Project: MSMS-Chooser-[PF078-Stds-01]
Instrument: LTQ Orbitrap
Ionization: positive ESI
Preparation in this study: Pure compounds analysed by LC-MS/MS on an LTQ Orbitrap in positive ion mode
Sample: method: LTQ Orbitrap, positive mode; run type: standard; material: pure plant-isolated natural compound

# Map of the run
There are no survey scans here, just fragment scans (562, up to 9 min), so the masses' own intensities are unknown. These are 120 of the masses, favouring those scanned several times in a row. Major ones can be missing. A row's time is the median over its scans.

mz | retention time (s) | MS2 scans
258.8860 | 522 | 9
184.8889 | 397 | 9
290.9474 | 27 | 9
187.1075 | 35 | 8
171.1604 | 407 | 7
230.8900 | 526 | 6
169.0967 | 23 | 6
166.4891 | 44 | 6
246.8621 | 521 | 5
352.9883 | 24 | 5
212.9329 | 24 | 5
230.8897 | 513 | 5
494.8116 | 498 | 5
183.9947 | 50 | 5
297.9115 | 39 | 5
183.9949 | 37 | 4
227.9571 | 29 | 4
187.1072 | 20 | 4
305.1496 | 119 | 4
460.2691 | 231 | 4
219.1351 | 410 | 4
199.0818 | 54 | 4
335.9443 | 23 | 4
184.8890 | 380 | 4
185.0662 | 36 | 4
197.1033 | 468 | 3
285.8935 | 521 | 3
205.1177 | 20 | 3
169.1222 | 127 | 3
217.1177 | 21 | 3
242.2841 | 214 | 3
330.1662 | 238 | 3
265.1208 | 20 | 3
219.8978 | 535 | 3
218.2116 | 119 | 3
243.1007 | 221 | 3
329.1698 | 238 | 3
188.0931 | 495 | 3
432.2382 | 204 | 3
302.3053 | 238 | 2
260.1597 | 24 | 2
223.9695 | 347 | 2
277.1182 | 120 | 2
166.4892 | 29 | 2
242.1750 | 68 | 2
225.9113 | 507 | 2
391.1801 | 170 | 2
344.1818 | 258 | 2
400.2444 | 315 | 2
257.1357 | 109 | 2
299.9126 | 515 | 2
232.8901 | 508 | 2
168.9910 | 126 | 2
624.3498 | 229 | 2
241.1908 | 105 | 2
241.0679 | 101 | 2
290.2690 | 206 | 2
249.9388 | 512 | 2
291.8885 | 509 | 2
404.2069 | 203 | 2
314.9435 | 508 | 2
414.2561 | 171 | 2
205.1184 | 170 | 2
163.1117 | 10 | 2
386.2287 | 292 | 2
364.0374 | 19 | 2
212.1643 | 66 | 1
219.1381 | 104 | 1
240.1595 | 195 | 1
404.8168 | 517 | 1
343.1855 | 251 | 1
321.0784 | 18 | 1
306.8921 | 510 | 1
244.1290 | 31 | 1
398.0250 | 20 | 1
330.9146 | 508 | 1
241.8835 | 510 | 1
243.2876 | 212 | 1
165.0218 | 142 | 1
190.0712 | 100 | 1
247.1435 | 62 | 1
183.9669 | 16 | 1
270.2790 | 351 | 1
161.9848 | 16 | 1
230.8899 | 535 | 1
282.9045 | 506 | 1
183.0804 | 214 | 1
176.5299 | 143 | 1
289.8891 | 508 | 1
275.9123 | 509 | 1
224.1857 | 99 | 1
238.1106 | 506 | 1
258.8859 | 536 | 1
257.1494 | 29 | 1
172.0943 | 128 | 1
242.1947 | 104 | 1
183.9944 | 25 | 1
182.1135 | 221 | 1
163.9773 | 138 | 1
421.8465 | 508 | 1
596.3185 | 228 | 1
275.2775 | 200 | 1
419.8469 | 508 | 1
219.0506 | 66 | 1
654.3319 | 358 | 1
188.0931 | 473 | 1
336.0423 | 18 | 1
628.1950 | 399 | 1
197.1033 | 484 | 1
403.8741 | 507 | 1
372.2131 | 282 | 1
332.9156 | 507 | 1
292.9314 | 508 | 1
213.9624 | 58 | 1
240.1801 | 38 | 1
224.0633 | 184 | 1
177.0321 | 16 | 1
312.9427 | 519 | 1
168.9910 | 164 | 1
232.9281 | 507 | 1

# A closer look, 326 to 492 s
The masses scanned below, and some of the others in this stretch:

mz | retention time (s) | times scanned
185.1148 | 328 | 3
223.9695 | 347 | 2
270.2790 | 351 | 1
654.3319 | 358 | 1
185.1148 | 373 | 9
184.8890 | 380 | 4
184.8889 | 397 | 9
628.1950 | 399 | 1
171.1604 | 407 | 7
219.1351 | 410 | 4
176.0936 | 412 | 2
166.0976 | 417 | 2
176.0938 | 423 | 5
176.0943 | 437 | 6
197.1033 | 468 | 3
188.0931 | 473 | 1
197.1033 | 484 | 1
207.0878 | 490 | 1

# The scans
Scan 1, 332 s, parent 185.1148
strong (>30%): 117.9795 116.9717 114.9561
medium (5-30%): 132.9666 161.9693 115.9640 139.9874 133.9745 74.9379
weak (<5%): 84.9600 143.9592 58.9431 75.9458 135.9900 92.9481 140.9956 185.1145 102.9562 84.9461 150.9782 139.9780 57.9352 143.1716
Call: Reads as inorganic or metal-containing ion. Confidence 0.80.

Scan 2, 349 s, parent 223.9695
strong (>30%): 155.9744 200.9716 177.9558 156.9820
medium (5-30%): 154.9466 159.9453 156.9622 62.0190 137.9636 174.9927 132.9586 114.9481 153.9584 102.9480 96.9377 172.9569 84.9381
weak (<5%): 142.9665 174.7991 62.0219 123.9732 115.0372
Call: Reads as inorganic or metal-containing ion. Confidence 0.80.

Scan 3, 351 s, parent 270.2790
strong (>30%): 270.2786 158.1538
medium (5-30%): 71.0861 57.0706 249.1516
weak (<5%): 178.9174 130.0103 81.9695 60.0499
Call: Likely formula C17H35NO ([M+H]+, ion C17H36NO+). Confidence 0.96.
Possible structures for C17H35NO [M+H]+ (probability): N,N-bis(2-ethylhexyl)formamide, CCCCC(CC)CN(C=O)CC(CC)CCCC 0.28; N,N-dioctylformamide, CCCCCCCCN(C=O)CCCCCCCC 0.06; N-octylnonanamide, CCCCCCCCNC(=O)CCCCCCCC 0.04; something else 0.62
Fragment ions: 270.2786 precursor; 158.1538 C9H20NO+; 71.0861 C5H11+; 57.0706 C4H9+

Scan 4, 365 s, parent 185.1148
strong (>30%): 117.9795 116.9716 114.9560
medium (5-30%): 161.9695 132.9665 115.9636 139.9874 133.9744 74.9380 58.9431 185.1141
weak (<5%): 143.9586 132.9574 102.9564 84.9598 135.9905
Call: Reads as inorganic or metal-containing ion. Confidence 0.80.

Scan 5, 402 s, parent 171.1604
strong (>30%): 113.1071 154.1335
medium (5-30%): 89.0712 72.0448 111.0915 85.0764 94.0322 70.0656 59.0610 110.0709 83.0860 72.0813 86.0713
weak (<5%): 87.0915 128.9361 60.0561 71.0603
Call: Likely formula C8H18N4 ([M+H]+, ion C8H19N4+). Confidence 0.85.
Fragment ions: 154.1335 C8H16N3+ loss of NH3; 113.1071 C6H13N2+ loss of C2H6N2; 111.0915 C6H11N2+ loss of C2H8N2; 87.0915 C4H11N2+ loss of C4H8N2; 86.0713 C3H8N3+ loss of C5H11N; 85.0764 C4H9N2+ loss of C4H10N2; 83.0860 C6H11+ loss of C2H8N4; 72.0813 C4H10N+ loss of C4H9N3; 71.0603 C3H7N2+; 70.0656 C4H8N+; 59.0610 C2H7N2+

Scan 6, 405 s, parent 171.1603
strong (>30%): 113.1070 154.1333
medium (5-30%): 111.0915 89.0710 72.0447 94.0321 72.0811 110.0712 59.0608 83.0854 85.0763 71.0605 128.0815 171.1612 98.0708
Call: Likely formula C8H18N4 ([M+H]+, ion C8H19N4+). Confidence 0.85.
Fragment ions: 171.1612 precursor; 154.1333 C8H16N3+ loss of NH3; 113.1070 C6H13N2+ loss of C2H6N2; 111.0915 C6H11N2+ loss of C2H8N2; 98.0708 C4H8N3+ loss of C4H11N; 85.0763 C4H9N2+ loss of C4H10N2; 83.0854 C6H11+ loss of C2H8N4; 72.0811 C4H10N+ loss of C4H9N3; 71.0605 C3H7N2+; 59.0608 C2H7N2+

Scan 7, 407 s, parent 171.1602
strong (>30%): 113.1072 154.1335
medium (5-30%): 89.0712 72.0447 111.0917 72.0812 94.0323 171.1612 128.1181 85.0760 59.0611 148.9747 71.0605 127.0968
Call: Likely formula C8H18N4 ([M+H]+, ion C8H19N4+). Confidence 0.84.
Fragment ions: 171.1612 precursor; 154.1335 C8H16N3+ loss of NH3; 128.1181 C6H14N3+ loss of C2H5N; 127.0968 C5H11N4+ loss of C3H8; 113.1072 C6H13N2+ loss of C2H6N2; 111.0917 C6H11N2+ loss of C2H8N2; 85.0760 C4H9N2+ loss of C4H10N2; 72.0812 C4H10N+ loss of C4H9N3; 71.0605 C3H7N2+; 59.0611 C2H7N2+

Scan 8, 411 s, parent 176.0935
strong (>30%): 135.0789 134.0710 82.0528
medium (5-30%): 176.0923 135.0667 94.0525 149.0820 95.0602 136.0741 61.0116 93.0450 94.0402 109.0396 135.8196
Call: Ion formula C8H10N5+; adduct and structure open. Confidence 0.99.
Fragment ions: 176.0923 precursor; 149.0820 C7H9N4+ loss of HCN; 136.0741 C6H8N4+•; 135.0789 C7H9N3+•; 135.0667 C6H7N4+ loss of C2H3N; 134.0710 C7H8N3+ loss of CH2N2; 95.0602 C5H7N2+ loss of C3H3N3; 94.0525 C5H6N2+•; 94.0402 C4H4N3+ loss of C4H6N2; 93.0450 C5H5N2+ loss of C3H5N3

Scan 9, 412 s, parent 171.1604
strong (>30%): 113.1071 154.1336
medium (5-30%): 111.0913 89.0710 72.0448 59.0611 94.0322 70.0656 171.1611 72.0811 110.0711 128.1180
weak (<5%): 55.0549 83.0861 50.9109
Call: Likely formula C8H18N4 ([M+H]+, ion C8H19N4+). Confidence 0.85.
Fragment ions: 171.1611 precursor; 154.1336 C8H16N3+ loss of NH3; 128.1180 C6H14N3+ loss of C2H5N; 113.1071 C6H13N2+ loss of C2H6N2; 111.0913 C6H11N2+ loss of C2H8N2; 83.0861 C6H11+ loss of C2H8N4; 72.0811 C4H10N+ loss of C4H9N3; 70.0656 C4H8N+; 59.0611 C2H7N2+; 55.0549 C4H7+

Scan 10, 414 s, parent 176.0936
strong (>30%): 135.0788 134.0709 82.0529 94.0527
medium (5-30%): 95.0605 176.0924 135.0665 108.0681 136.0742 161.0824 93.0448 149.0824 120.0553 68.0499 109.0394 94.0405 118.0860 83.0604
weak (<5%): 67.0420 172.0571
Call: Ion formula C8H10N5+; adduct and structure open. Confidence 0.99.
Fragment ions: 176.0924 precursor; 149.0824 C7H9N4+ loss of HCN; 135.0788 C7H9N3+•; 135.0665 C6H7N4+ loss of C2H3N; 134.0709 C7H8N3+ loss of CH2N2; 120.0553 C6H6N3+ loss of C2H4N2; 108.0681 C6H8N2+•; 95.0605 C5H7N2+ loss of C3H3N3; 94.0527 C5H6N2+•; 94.0405 C4H4N3+ loss of C4H6N2; 93.0448 C5H5N2+ loss of C3H5N3; 83.0604 C4H7N2+ loss of C4H3N3; 68.0499 C4H6N+

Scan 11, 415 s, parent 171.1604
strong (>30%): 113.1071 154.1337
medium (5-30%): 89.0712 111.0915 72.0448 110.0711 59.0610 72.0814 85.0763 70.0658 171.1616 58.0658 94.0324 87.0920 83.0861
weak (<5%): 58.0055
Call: Likely formula C8H18N4 ([M+H]+, ion C8H19N4+). Confidence 0.85.
Fragment ions: 171.1616 precursor; 154.1337 C8H16N3+ loss of NH3; 113.1071 C6H13N2+ loss of C2H6N2; 111.0915 C6H11N2+ loss of C2H8N2; 87.0920 C4H11N2+ loss of C4H8N2; 85.0763 C4H9N2+ loss of C4H10N2; 83.0861 C6H11+ loss of C2H8N4; 72.0814 C4H10N+ loss of C4H9N3; 70.0658 C4H8N+; 59.0610 C2H7N2+; 58.0658 C3H8N+

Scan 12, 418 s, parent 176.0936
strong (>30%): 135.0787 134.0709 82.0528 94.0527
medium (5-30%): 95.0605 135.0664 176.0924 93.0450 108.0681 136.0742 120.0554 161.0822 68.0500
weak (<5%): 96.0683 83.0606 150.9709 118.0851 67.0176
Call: Ion formula C8H10N5+; adduct and structure open. Confidence 0.99.
Fragment ions: 176.0924 precursor; 135.0787 C7H9N3+•; 135.0664 C6H7N4+ loss of C2H3N; 134.0709 C7H8N3+ loss of CH2N2; 120.0554 C6H6N3+ loss of C2H4N2; 95.0605 C5H7N2+ loss of C3H3N3; 94.0527 C5H6N2+•; 93.0450 C5H5N2+ loss of C3H5N3; 83.0606 C4H7N2+ loss of C4H3N3; 68.0500 C4H6N+

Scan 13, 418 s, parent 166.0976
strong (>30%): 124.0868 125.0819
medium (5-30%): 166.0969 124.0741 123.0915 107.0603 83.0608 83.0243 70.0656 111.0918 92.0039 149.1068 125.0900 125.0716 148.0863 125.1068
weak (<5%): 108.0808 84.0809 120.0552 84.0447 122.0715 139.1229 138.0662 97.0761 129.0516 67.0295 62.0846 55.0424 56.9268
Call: Likely formula C8H11N3O ([M+H]+, ion C8H12N3O+). Confidence 0.95.
Fragment ions: 166.0969 precursor; 148.0863 C8H10N3+ loss of H2O; 138.0662 C6H8N3O+ loss of C2H4; 125.0716 C6H9N2O+ loss of C2H3N; 124.0868 C6H10N3+ loss of C2H2O; 123.0915 C7H11N2+ loss of HNCO; 122.0715 C6H8N3+ loss of C2H4O; 120.0552 C6H6N3+ loss of C2H6O; 111.0918 C6H11N2+ loss of C2HNO; 108.0808 C7H10N+ loss of CH2N2O; 107.0603 C6H7N2+ loss of C2H5NO; 97.0761 C5H9N2+ loss of C3H3NO; 84.0809 C5H10N+ loss of C3H2N2O; 84.0447 C4H6NO+ loss of C4H6N2; 83.0608 C4H7N2+ loss of C4H5NO; 83.0243 C3H3N2O+ loss of C5H9N; 70.0656 C4H8N+ loss of C4H4N2O

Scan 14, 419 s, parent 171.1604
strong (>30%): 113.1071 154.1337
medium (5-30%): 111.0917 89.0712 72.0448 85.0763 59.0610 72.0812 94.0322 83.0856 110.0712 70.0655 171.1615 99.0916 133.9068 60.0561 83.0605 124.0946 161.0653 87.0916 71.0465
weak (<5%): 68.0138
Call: Likely formula C8H18N4 ([M+H]+, ion C8H19N4+). Confidence 0.84.
Fragment ions: 171.1615 precursor; 154.1337 C8H16N3+ loss of NH3; 113.1071 C6H13N2+ loss of C2H6N2; 111.0917 C6H11N2+ loss of C2H8N2; 99.0916 C5H11N2+ loss of C3H8N2; 87.0916 C4H11N2+ loss of C4H8N2; 85.0763 C4H9N2+ loss of C4H10N2; 83.0856 C6H11+ loss of C2H8N4; 83.0605 C4H7N2+ loss of C4H12N2; 72.0812 C4H10N+ loss of C4H9N3; 70.0655 C4H8N+; 59.0610 C2H7N2+

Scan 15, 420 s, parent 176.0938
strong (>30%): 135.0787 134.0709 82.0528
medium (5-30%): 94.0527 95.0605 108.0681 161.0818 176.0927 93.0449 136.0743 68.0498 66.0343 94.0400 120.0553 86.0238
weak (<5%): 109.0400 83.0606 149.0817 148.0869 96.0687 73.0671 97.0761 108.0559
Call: Ion formula C8H10N5+; adduct and structure open. Confidence 0.99.
Fragment ions: 176.0927 precursor; 149.0817 C7H9N4+ loss of HCN; 135.0787 C7H9N3+•; 134.0709 C7H8N3+ loss of CH2N2; 120.0553 C6H6N3+ loss of C2H4N2; 108.0681 C6H8N2+•; 95.0605 C5H7N2+ loss of C3H3N3; 94.0527 C5H6N2+•; 94.0400 C4H4N3+ loss of C4H6N2; 93.0449 C5H5N2+ loss of C3H5N3; 83.0606 C4H7N2+ loss of C4H3N3; 68.0498 C4H6N+; 66.0343 C4H4N+

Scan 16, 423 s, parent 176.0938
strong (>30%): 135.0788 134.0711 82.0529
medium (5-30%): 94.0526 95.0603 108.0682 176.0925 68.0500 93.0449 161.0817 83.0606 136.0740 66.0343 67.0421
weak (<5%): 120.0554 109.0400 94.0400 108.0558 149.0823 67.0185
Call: Ion formula C8H10N5+; adduct and structure open. Confidence 0.99.
Fragment ions: 176.0925 precursor; 149.0823 C7H9N4+ loss of HCN; 135.0788 C7H9N3+•; 134.0711 C7H8N3+ loss of CH2N2; 120.0554 C6H6N3+ loss of C2H4N2; 108.0682 C6H8N2+•; 108.0558 C5H6N3+ loss of C3H4N2; 95.0603 C5H7N2+ loss of C3H3N3; 94.0526 C5H6N2+•; 94.0400 C4H4N3+ loss of C4H6N2; 93.0449 C5H5N2+ loss of C3H5N3; 83.0606 C4H7N2+ loss of C4H3N3; 68.0500 C4H6N+; 66.0343 C4H4N+

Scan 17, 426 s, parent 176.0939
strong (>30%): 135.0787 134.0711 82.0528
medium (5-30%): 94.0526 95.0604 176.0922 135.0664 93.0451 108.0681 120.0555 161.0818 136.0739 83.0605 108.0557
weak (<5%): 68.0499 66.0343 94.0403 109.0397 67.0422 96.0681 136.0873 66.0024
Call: Ion formula C8H10N5+; adduct and structure open. Confidence 0.99.
Fragment ions: 176.0922 precursor; 135.0787 C7H9N3+•; 135.0664 C6H7N4+ loss of C2H3N; 134.0711 C7H8N3+ loss of CH2N2; 120.0555 C6H6N3+ loss of C2H4N2; 108.0681 C6H8N2+•; 108.0557 C5H6N3+ loss of C3H4N2; 95.0604 C5H7N2+ loss of C3H3N3; 94.0526 C5H6N2+•; 94.0403 C4H4N3+ loss of C4H6N2; 93.0451 C5H5N2+ loss of C3H5N3; 83.0605 C4H7N2+ loss of C4H3N3; 68.0499 C4H6N+; 66.0343 C4H4N+

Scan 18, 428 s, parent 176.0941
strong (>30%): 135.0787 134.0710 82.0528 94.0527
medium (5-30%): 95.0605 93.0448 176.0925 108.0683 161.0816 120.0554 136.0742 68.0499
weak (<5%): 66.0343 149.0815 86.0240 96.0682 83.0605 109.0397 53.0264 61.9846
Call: Ion formula C8H10N5+; adduct and structure open. Confidence 0.99.
Fragment ions: 176.0925 precursor; 149.0815 C7H9N4+ loss of HCN; 135.0787 C7H9N3+•; 134.0710 C7H8N3+ loss of CH2N2; 120.0554 C6H6N3+ loss of C2H4N2; 108.0683 C6H8N2+•; 95.0605 C5H7N2+ loss of C3H3N3; 94.0527 C5H6N2+•; 93.0448 C5H5N2+ loss of C3H5N3; 68.0499 C4H6N+; 66.0343 C4H4N+

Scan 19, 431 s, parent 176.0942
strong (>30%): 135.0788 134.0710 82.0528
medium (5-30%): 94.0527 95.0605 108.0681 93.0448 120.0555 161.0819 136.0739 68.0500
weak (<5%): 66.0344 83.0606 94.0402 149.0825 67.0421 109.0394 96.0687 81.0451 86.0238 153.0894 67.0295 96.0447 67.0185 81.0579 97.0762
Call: Ion formula C8H10N5+; adduct and structure open. Confidence 0.99.
Fragment ions: 135.0788 C7H9N3+•; 134.0710 C7H8N3+ loss of CH2N2; 120.0555 C6H6N3+ loss of C2H4N2; 108.0681 C6H8N2+•; 95.0605 C5H7N2+ loss of C3H3N3; 94.0527 C5H6N2+•; 94.0402 C4H4N3+ loss of C4H6N2; 93.0448 C5H5N2+ loss of C3H5N3; 83.0606 C4H7N2+ loss of C4H3N3; 68.0500 C4H6N+; 66.0344 C4H4N+

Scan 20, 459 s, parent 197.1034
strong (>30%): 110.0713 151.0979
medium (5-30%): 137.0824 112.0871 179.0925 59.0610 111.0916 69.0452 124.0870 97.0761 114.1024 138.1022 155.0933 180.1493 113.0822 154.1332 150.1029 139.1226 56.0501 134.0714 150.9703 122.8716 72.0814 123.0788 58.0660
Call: Ion formula C8H13N4O2+; adduct and structure open. Confidence 0.99.
Fragment ions: 179.0925 C8H11N4O+ loss of H2O; 155.0933 C6H11N4O+ loss of C2H2O; 151.0979 C7H11N4+ loss of CH2O2; 138.1022 C7H12N3+ loss of CHNO2; 137.0824 C6H9N4+ loss of C2H4O2; 134.0714 C7H8N3+ loss of CH5NO2; 124.0870 C6H10N3+ loss of C2H3NO2; 114.1024 C5H12N3+ loss of C3HNO2; 113.0822 C4H9N4+ loss of C4H4O2; 112.0871 C5H10N3+ loss of C3H3NO2; 111.0916 C6H11N2+ loss of C2H2N2O2; 110.0713 C5H8N3+ loss of C3H5NO2; 97.0761 C5H9N2+; 72.0814 C4H10N+; 69.0452 C3H5N2+; 59.0610 C2H7N2+; 58.0660 C3H8N+; 56.0501 C3H6N+

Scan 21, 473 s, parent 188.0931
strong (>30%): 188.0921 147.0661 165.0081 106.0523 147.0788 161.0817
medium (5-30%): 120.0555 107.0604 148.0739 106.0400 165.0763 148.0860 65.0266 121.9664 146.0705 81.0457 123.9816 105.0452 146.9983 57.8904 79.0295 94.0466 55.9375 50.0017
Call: Ion formula C9H10N5+; adduct and structure open. Confidence 0.98.
Fragment ions: 188.0921 precursor; 161.0817 C8H9N4+ loss of HCN; 148.0860 C8H10N3+ loss of CN2; 148.0739 C7H8N4+•; 147.0788 C8H9N3+•; 147.0661 C7H7N4+ loss of C2H3N; 146.0705 C8H8N3+ loss of CH2N2; 120.0555 C6H6N3+ loss of C3H4N2; 107.0604 C6H7N2+ loss of C3H3N3; 106.0523 C6H6N2+•; 106.0400 C5H4N3+ loss of C4H6N2; 105.0452 C6H5N2+ loss of C3H5N3; 81.0457 C4H5N2+; 79.0295 C4H3N2+; 65.0266 C4H3N+•; 50.0017 C3N+

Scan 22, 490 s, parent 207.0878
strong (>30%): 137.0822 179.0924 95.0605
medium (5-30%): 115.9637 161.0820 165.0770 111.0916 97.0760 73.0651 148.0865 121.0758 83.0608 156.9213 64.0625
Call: Ion formula C9H11N4O2+; adduct and structure open. Confidence 0.99.
Fragment ions: 179.0924 C8H11N4O+ loss of CO; 165.0770 C7H9N4O+ loss of C2H2O; 161.0820 C8H9N4+ loss of CH2O2; 148.0865 C8H10N3+ loss of CHNO2; 137.0822 C6H9N4+ loss of C3H2O2; 121.0758 C7H9N2+ loss of C2H2N2O2; 111.0916 C6H11N2+ loss of C3N2O2; 97.0760 C5H9N2+; 95.0605 C5H7N2+; 83.0608 C4H7N2+

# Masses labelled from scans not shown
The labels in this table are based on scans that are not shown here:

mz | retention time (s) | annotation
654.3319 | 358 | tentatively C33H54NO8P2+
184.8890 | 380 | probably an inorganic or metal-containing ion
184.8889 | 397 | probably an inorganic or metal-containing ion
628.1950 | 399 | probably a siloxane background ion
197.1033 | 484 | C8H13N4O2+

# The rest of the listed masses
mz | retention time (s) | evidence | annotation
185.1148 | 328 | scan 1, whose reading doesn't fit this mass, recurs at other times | unknown (perhaps background, or a peak's tail)
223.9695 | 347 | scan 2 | probably an inorganic or metal-containing ion
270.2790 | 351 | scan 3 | probably C17H35NO [M+H]+
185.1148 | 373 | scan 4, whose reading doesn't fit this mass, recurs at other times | unknown (perhaps background, or a peak's tail)
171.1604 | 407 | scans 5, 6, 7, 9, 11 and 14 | probably C8H18N4 [M+H]+
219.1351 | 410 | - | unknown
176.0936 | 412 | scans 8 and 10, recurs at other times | C8H10N5+ (perhaps background, or a peak's tail)
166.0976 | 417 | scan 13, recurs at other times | probably C8H11N3O [M+H]+ (perhaps background, or a peak's tail)
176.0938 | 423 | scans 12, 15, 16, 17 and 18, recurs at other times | C8H10N5+ (perhaps background, or a peak's tail)
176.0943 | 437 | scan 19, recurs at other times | C8H10N5+ (perhaps background, or a peak's tail)
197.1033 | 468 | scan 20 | C8H13N4O2+
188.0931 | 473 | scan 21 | C9H10N5+
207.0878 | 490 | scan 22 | C9H11N4O2+